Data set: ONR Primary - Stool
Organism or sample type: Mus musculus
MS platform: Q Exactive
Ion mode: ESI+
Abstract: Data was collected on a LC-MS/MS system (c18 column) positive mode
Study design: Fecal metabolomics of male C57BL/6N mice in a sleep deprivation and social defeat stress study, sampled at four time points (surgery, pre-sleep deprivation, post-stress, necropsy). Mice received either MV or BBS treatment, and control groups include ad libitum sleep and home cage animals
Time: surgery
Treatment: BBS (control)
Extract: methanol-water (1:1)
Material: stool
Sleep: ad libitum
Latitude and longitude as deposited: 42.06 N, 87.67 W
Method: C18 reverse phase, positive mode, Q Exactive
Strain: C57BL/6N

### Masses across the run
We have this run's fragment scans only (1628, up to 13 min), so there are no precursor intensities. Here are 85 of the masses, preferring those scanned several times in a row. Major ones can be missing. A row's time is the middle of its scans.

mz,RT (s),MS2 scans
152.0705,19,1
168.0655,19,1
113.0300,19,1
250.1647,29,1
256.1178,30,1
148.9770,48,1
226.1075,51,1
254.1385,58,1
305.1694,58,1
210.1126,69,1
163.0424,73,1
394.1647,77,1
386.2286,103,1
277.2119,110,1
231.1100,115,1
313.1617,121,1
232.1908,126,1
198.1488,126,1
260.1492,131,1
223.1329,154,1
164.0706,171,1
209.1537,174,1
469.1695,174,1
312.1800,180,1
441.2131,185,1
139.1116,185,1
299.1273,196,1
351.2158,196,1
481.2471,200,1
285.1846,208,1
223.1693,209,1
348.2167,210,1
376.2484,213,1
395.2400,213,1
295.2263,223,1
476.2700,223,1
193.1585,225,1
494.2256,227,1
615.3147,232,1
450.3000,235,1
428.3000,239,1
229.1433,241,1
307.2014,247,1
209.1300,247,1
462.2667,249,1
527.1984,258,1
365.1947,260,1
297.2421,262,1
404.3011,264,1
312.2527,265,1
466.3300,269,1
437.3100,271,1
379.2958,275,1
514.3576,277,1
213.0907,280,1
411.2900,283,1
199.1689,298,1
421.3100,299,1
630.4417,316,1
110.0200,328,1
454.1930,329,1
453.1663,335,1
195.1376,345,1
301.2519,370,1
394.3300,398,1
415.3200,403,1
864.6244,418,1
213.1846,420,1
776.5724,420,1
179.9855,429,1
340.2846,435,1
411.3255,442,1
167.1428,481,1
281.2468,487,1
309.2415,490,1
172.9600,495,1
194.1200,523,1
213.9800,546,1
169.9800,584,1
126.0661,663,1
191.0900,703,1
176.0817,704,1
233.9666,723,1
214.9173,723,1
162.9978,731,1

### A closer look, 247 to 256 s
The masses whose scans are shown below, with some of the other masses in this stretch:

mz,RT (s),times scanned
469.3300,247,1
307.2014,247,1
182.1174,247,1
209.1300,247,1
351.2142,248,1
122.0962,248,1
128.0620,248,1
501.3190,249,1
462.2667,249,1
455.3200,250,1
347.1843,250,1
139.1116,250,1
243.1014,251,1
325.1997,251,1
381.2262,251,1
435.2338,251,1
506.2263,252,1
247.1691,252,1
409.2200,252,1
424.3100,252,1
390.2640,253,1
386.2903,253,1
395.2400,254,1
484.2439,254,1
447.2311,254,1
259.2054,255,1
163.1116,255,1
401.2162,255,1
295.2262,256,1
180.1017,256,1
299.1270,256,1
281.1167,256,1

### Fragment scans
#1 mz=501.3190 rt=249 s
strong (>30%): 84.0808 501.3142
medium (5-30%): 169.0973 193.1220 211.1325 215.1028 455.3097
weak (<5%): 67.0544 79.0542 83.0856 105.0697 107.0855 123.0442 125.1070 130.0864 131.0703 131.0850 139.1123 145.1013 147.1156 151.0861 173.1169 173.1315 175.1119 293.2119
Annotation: Small ions: 169.0973 C8H13N2O2+, 84.0808 C5H10N+. Possible markers: 84.0808 (lysine or pipecolate immonium). No formula scored well. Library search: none.

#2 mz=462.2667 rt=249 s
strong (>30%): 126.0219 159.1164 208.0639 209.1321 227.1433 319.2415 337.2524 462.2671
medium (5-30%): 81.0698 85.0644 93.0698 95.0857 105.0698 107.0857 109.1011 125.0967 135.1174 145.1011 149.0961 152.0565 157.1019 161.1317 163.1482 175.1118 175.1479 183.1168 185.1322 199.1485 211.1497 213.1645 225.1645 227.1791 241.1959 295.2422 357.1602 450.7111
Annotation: Ion formula probably C26H40NO4S+.
Annotated peaks: 81.0698 C6H9+; 85.0644 C5H9O+; 93.0698 C7H9+; 95.0857 C7H11+; 105.0698 C8H9+; 107.0857 C8H11+; 109.1011 C8H13+; 125.0967 C8H13O+; 126.0219 C2H8NO3S+; 135.1174 C10H15+; 145.1011 C11H13+; 149.0961 C10H13O+; 157.1019 C12H13+; 159.1164 C12H15+; 161.1317 C12H17+; 163.1482 C12H19+; 175.1118 C12H15O+; 175.1479 C13H19+; 183.1168 C14H15+; 185.1322 C14H17+; 199.1485 C15H19+; 208.0639 C7H14NO4S+; 209.1321 C16H17+; 213.1645 C16H21+; 225.1645 C17H21+; 227.1433 C16H19O+; 227.1791 C17H23+; 241.1959 C18H25+; 295.2422 C22H31+ (loss of C4H9NO4S); 319.2415 C24H31+; 337.2524 C24H33O+ (loss of C2H7NO3S); 462.2671 C26H40NO4S+ precursor

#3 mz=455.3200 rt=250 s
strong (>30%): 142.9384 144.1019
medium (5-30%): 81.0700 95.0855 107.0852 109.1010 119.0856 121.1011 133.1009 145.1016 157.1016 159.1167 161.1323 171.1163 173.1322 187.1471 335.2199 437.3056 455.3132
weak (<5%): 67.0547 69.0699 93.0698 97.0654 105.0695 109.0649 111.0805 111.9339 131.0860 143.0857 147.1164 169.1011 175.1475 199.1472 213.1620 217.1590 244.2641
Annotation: Small ions: 173.1322 C13H17+, 171.1163 C13H15+, 161.1323 C12H17+, 159.1167 C12H15+, 157.1016 C12H13+, 145.1016 C11H13+, 144.1019 C7H14NO2+, 133.1009 C10H13+, 121.1011 C9H13+, 119.0856 C9H11+, 109.1010 C8H13+, 107.0852 C8H11+, 95.0855 C7H11+, 81.0700 C6H9+. No formula scored well. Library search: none.

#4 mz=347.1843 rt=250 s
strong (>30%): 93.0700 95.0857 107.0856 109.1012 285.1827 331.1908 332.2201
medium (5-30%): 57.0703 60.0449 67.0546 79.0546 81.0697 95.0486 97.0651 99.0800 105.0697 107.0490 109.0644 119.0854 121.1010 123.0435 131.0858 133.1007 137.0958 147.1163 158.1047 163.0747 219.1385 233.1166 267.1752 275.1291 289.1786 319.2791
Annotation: C20H27O5+; most likely C20H26O5 as [M+H]+. No structure assigned. This scan alone may not settle the call.
Annotated peaks: 57.0703 C4H9+; 67.0546 C5H7+; 79.0546 C6H7+; 81.0697 C6H9+; 93.0700 C7H9+; 95.0486 C6H7O+; 95.0857 C7H11+; 97.0651 C6H9O+; 99.0800 C6H11O+; 105.0697 C8H9+; 107.0490 C7H7O+; 107.0856 C8H11+; 109.0644 C7H9O+; 109.1012 C8H13+; 119.0854 C9H11+; 121.1010 C9H13+; 123.0435 C7H7O2+; 131.0858 C10H11+; 133.1007 C10H13+; 137.0958 C9H13O+; 147.1163 C11H15+; 163.0747 C10H11O2+ (loss of C10H16O3); 219.1385 C14H19O2+ (loss of C6H8O3); 233.1166 C14H17O3+ (loss of C6H10O2); 267.1752 C19H23O+ (loss of CH4O4); 289.1786 C18H25O3+ (loss of C2H2O2)

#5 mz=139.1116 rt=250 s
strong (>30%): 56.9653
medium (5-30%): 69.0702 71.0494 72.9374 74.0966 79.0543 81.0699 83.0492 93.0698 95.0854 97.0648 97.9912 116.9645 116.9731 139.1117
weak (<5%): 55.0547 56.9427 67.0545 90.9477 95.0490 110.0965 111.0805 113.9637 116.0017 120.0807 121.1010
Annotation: C9H15O+; most likely C9H14O as [M+H]+. No structure assigned. Some main peaks are unassigned, so the spectrum may be mixed.

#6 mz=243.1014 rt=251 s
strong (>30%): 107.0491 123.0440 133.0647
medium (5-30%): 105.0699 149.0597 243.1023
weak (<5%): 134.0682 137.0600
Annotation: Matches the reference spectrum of Equol. Formula C15H14O3, ion [M+H]+, structure Oc1ccc(C2COc3cc(O)ccc3C2)cc1. (Isoflavonoids).
Annotated peaks: 105.0699 C8H9+ (loss of C7H6O3); 107.0491 C7H7O+ hydroxybenzyl; 123.0440 C7H7O2+ (loss of C8H8O); 133.0647 C9H9O+ (loss of C6H6O2); 137.0600 C8H9O2+ (loss of C7H6O); 149.0597 C9H9O2+ (*C1COc2cc(O)ccc2C1); 243.1023 C15H15O3+ precursor

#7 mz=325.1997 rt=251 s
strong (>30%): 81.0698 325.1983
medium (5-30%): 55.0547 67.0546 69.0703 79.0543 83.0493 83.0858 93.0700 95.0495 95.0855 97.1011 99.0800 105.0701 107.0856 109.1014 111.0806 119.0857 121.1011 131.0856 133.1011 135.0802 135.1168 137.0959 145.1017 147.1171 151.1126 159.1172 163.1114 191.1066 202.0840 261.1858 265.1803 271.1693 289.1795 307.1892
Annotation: Losses from the precursor: H2O to 307.1892, 2 H2O to 289.1795, 3 H2O to 271.1693. Small ions: 159.1172 C12H15+, 147.1171 C11H15+, 145.1017 C11H13+, 137.0959 C9H13O+, 135.1168 C10H15+, 135.0802 C9H11O+, 133.1011 C10H13+, 131.0856 C10H11+, 121.1011 C9H13+, 119.0857 C9H11+, 111.0806 C7H11O+, 109.1014 C8H13+, 107.0856 C8H11+, 105.0701 C8H9+, 97.1011 C7H13+, 95.0855 C7H11+, 95.0495 C6H7O+, 93.0700 C7H9+, 83.0858 C6H11+, 83.0493 C5H7O+, 81.0698 C6H9+, 79.0543 C6H7+, 69.0703 C5H9+, 67.0546 C5H7+, 55.0547 C4H7+. No formula scored well. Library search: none.

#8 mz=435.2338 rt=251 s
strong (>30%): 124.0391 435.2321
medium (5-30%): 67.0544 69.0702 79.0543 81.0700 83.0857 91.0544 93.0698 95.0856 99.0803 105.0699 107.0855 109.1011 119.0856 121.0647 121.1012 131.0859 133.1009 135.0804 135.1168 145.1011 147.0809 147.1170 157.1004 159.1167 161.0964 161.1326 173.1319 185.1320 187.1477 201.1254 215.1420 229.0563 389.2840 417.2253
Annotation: Small ions: 173.1319 C13H17+, 161.1326 C12H17+, 159.1167 C12H15+, 157.1004 C12H13+, 147.1170 C11H15+, 145.1011 C11H13+, 135.1168 C10H15+, 135.0804 C9H11O+, 133.1009 C10H13+, 131.0859 C10H11+, 124.0391 C6H6NO2+, 121.1012 C9H13+, 121.0647 C8H9O+, 119.0856 C9H11+, 109.1011 C8H13+, 107.0855 C8H11+, 105.0699 C8H9+, 99.0803 C6H11O+, 95.0856 C7H11+, 93.0698 C7H9+, 91.0544 C7H7+, 83.0857 C6H11+, 81.0700 C6H9+, 79.0543 C6H7+, 69.0702 C5H9+, 67.0544 C5H7+. Candidate ion formulas, none certain: C20H39N2O4S2+ 0.13. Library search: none.

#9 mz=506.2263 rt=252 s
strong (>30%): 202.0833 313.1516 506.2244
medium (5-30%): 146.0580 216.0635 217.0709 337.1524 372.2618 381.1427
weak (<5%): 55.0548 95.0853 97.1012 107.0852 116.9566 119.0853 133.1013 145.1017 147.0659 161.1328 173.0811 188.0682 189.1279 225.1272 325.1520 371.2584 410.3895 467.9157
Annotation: C26H33N3NaO6+; most likely C26H33N3O6 as [M+Na]+. No structure assigned.
Annotated peaks: 55.0548 C4H7+; 95.0853 C7H11+; 97.1012 C7H13+; 107.0852 C8H11+; 119.0853 C9H11+; 133.1013 C10H13+; 145.1017 C11H13+; 146.0580 C7H9NNaO+; 147.0659 C6H11O4+; 161.1328 C12H17+; 173.0811 C8H13O4+; 188.0682 C9H11NNaO2+; 189.1279 C13H17O+; 202.0833 C10H13NNaO2+; 216.0635 C10H11NNaO3+; 217.0709 C9H13O6+; 225.1272 C16H17O+; 313.1516 C16H22N2NaO3+ (loss of C10H11NO3); 325.1520 C17H22N2NaO3+ (loss of C9H11NO3); 337.1524 C18H22N2NaO3+ (loss of C8H11NO3); 506.2244 C26H33N3NaO6+ precursor

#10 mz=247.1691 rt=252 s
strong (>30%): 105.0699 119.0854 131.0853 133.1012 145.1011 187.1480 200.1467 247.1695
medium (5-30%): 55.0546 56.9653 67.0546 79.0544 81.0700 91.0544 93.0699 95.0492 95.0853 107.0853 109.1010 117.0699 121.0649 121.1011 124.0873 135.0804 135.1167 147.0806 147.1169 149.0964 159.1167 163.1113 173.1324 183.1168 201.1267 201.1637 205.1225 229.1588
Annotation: Composition C16H23O2+; not identified further.
Annotated peaks: 55.0546 C4H7+ (loss of C12H16O2); 67.0546 C5H7+ (loss of C11H16O2); 79.0544 C6H7+ (loss of C10H16O2); 81.0700 C6H9+ (loss of C10H14O2); 91.0544 C7H7+ (loss of C9H16O2); 93.0699 C7H9+ (loss of C9H14O2); 95.0492 C6H7O+ (loss of C10H16O); 95.0853 C7H11+ (loss of C9H12O2); 105.0699 C8H9+ (loss of C8H14O2); 107.0853 C8H11+ (loss of C8H12O2); 109.1010 C8H13+ (loss of C8H10O2); 117.0699 C9H9+ (loss of C7H14O2); 119.0854 C9H11+ (loss of C7H12O2); 121.0649 C8H9O+ (loss of C8H14O); 121.1011 C9H13+ (loss of C7H10O2); 131.0853 C10H11+ (loss of C6H12O2); 133.1012 C10H13+ (loss of C6H10O2); 135.0804 C9H11O+ (loss of C7H12O); 135.1167 C10H15+ (loss of C6H8O2); 145.1011 C11H13+ (loss of C5H10O2); 147.0806 C10H11O+ (loss of C6H12O); 147.1169 C11H15+ (loss of C5H8O2); 149.0964 C10H13O+ (loss of C6H10O); 159.1167 C12H15+ (loss of C4H8O2); 163.1113 C11H15O+ (loss of C5H8O); 173.1324 C13H17+ (loss of C3H6O2); 183.1168 C14H15+; 187.1480 C14H19+ (loss of C2H4O2); 201.1267 C14H17O+ (loss of C2H6O); 201.1637 C15H21+ (loss of CH2O2); 205.1225 C13H17O2+ (loss of C3H6); 229.1588 C16H21O+ (loss of H2O); 247.1695 C16H23O2+ precursor

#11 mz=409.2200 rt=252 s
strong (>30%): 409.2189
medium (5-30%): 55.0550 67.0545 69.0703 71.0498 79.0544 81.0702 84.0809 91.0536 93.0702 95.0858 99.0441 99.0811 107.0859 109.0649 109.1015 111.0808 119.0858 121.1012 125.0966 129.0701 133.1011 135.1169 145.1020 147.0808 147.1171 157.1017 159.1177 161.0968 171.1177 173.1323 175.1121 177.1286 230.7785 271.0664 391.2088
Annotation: Losses from the precursor: H2O to 391.2088. Small ions: 173.1323 C13H17+, 157.1017 C12H13+, 147.1171 C11H15+, 135.1169 C10H15+, 133.1011 C10H13+, 129.0701 C10H9+, 125.0966 C8H13O+, 121.1012 C9H13+, 119.0858 C9H11+, 111.0808 C7H11O+, 109.1015 C8H13+, 109.0649 C7H9O+, 107.0859 C8H11+, 99.0811 C6H11O+, 99.0441 C5H7O2+, 95.0858 C7H11+, 93.0702 C7H9+, 91.0536 C7H7+, 84.0809 C5H10N+, 81.0702 C6H9+, 79.0544 C6H7+, 71.0498 C4H7O+, 69.0703 C5H9+, 67.0545 C5H7+. Possible markers: 91.0536 (benzyl or tropylium), 84.0809 (lysine or pipecolate immonium). Candidate ion formulas, none certain: C21H28F3N4O+ 0.24. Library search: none.

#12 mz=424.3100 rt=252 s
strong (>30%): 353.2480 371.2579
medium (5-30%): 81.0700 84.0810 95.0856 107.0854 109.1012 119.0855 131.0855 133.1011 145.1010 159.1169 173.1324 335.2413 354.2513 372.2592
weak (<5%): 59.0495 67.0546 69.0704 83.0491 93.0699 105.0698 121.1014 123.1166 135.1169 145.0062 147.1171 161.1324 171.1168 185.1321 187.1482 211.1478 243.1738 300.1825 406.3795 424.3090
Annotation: Small ions: 173.1324 C13H17+, 159.1169 C12H15+, 145.1010 C11H13+, 133.1011 C10H13+, 131.0855 C10H11+, 119.0855 C9H11+, 109.1012 C8H13+, 107.0854 C8H11+, 95.0856 C7H11+, 84.0810 C5H10N+, 81.0700 C6H9+. No formula scored well. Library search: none.

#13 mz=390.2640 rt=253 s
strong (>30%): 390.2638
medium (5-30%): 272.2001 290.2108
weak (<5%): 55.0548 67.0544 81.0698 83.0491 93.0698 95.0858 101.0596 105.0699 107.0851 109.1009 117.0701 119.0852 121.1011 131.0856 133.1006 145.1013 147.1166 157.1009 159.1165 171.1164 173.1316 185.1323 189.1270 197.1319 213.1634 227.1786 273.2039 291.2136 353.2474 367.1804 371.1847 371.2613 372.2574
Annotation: Ion formula probably C23H36NO4+.
Annotated peaks: 55.0548 C4H7+; 67.0544 C5H7+; 81.0698 C6H9+; 83.0491 C5H7O+; 93.0698 C7H9+; 95.0858 C7H11+; 101.0596 C5H9O2+; 105.0699 C8H9+; 107.0851 C8H11+; 109.1009 C8H13+; 117.0701 C9H9+; 119.0852 C9H11+; 121.1011 C9H13+; 133.1006 C10H13+; 145.1013 C11H13+; 147.1166 C11H15+; 157.1009 C12H13+; 159.1165 C12H15+; 171.1164 C13H15+; 173.1316 C13H17+; 185.1323 C14H17+; 197.1319 C15H17+ (loss of C8H19NO4); 213.1634 C16H21+ (loss of C7H15NO4); 227.1786 C17H23+ (loss of C6H13NO4); 272.2001 C18H26NO+ (loss of C5H10O3); 290.2108 C18H28NO2+ (loss of C5H8O2); 390.2638 C23H36NO4+ precursor

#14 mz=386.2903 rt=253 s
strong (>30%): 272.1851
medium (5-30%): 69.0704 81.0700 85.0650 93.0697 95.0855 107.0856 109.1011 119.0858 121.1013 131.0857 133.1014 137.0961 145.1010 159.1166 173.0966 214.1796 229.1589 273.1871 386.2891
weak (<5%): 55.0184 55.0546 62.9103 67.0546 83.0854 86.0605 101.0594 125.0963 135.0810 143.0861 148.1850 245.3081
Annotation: Ion formula probably C21H40NO5+.
Annotated peaks: 55.0546 C4H7+; 69.0704 C5H9+; 81.0700 C6H9+; 85.0650 C5H9O+; 86.0605 C4H8NO+; 93.0697 C7H9+; 95.0855 C7H11+; 101.0594 C5H9O2+; 107.0856 C8H11+; 109.1011 C8H13+; 119.0858 C9H11+; 121.1013 C9H13+; 125.0963 C8H13O+; 131.0857 C10H11+; 133.1014 C10H13+; 135.0810 C9H11O+; 137.0961 C9H13O+; 143.0861 C11H11+; 145.1010 C11H13+; 159.1166 C12H15+; 173.0966 C12H13O+; 214.1796 C12H24NO2+ (loss of C9H16O3); 272.1851 C14H26NO4+ (loss of C7H14O); 386.2891 C21H40NO5+ precursor

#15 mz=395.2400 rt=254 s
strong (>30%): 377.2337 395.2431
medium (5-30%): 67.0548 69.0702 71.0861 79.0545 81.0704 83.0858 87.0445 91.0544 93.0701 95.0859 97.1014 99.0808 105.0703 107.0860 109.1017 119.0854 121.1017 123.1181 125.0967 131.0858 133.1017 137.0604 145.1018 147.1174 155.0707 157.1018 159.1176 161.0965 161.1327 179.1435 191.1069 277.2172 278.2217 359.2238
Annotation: Small ions: 161.1327 C12H17+, 157.1018 C12H13+, 155.0707 C8H11O3+, 147.1174 C11H15+, 145.1018 C11H13+, 133.1017 C10H13+, 131.0858 C10H11+, 125.0967 C8H13O+, 121.1017 C9H13+, 119.0854 C9H11+, 109.1017 C8H13+, 107.0860 C8H11+, 105.0703 C8H9+, 99.0808 C6H11O+, 97.1014 C7H13+, 95.0859 C7H11+, 93.0701 C7H9+, 91.0544 C7H7+, 87.0445 C4H7O2+, 83.0858 C6H11+, 81.0704 C6H9+, 79.0545 C6H7+, 71.0861 C5H11+, 69.0702 C5H9+, 67.0548 C5H7+. Possible markers: 91.0544 (benzyl or tropylium). No formula scored well. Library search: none.

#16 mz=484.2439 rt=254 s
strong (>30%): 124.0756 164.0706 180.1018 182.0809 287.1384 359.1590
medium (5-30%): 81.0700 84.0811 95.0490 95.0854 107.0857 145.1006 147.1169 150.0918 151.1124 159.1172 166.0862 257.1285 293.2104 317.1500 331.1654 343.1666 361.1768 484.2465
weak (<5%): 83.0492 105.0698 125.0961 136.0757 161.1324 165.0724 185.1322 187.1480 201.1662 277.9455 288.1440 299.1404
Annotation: Comes out with scan 9, and the two masses fit one molecule, C26H33N3O6, as [M+Na]+ there and [M+H]+ here. That would make the ion C26H34N3O6+.
Annotated peaks: 81.0700 C6H9+; 83.0492 C5H7O+; 84.0811 C5H10N+; 95.0490 C6H7O+; 95.0854 C7H11+; 105.0698 C8H9+; 107.0857 C8H11+; 124.0756 C7H10NO+; 125.0961 C8H13O+; 136.0757 C8H10NO+; 145.1006 C11H13+; 147.1169 C11H15+; 150.0918 C9H12NO+; 151.1124 C10H15O+; 159.1172 C12H15+; 161.1324 C12H17+; 164.0706 C9H10NO2+; 166.0862 C9H12NO2+; 180.1018 C10H14NO2+; 182.0809 C9H12NO3+; 185.1322 C14H17+; 187.1480 C14H19+; 257.1285 C15H17N2O2+; 287.1384 C16H19N2O3+ (loss of C10H15NO3); 293.2104 C18H29O3+ (loss of C8H5N3O3); 317.1500 C17H21N2O4+ (loss of C9H13NO2); 331.1654 C18H23N2O4+ (loss of C8H11NO2); 343.1666 C19H23N2O4+ (loss of C7H11NO2); 359.1590 C19H23N2O5+ (loss of C7H11NO); 361.1768 C19H25N2O5+ (loss of C7H9NO); 484.2465 C26H34N3O6+ precursor

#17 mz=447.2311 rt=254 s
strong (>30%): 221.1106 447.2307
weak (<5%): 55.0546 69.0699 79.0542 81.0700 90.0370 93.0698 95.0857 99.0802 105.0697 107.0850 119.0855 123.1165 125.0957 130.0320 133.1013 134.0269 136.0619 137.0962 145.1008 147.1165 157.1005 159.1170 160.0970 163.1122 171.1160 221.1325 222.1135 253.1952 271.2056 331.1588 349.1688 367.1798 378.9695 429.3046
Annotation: Small ions: 136.0619 C5H6N5+, 95.0857 C7H11+, 93.0698 C7H9+. Candidate ion formulas, none certain: C24H35N2O4S+ 0.21. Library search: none.

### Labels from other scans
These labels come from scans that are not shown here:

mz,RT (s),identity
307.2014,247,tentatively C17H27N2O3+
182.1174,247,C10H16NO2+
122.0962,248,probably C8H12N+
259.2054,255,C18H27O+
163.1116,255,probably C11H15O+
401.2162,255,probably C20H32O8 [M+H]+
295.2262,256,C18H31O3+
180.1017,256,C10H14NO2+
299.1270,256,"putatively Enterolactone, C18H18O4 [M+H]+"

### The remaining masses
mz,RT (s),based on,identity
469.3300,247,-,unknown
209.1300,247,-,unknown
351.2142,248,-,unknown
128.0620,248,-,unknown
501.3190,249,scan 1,unknown
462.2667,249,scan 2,tentatively C26H40NO4S+
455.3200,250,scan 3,unknown
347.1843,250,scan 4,probably C20H26O5 [M+H]+
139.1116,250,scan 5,probably C9H14O [M+H]+ (the spectrum may be mixed)
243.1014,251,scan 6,"putatively Equol, C15H14O3 [M+H]+"
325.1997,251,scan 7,unknown
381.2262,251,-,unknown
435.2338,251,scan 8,unknown
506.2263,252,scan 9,probably C26H33N3O6 [M+Na]+
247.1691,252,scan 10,C16H23O2+
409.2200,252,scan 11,unknown
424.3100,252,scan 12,unknown
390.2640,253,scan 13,tentatively C23H36NO4+
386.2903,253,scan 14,tentatively C21H40NO5+
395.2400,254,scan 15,unknown
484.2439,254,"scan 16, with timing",probably [M+H]+ of the molecule that gives 506.2263 (C26H33N3O6)
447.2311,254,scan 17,unknown
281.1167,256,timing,probably [M+H-H2O]+ of the molecule that gives 299.1270 (putatively Enterolactone)

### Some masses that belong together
- At 252 s, 2 masses probably come from one molecule, C26H33N3O6: 506.2263 [M+Na]+ and 484.2439 [M+H]+.
- At 256 s, 2 masses probably come from one molecule, putatively Enterolactone (C18H18O4): 299.1270 [M+H]+ and 281.1167 [M+H-H2O]+.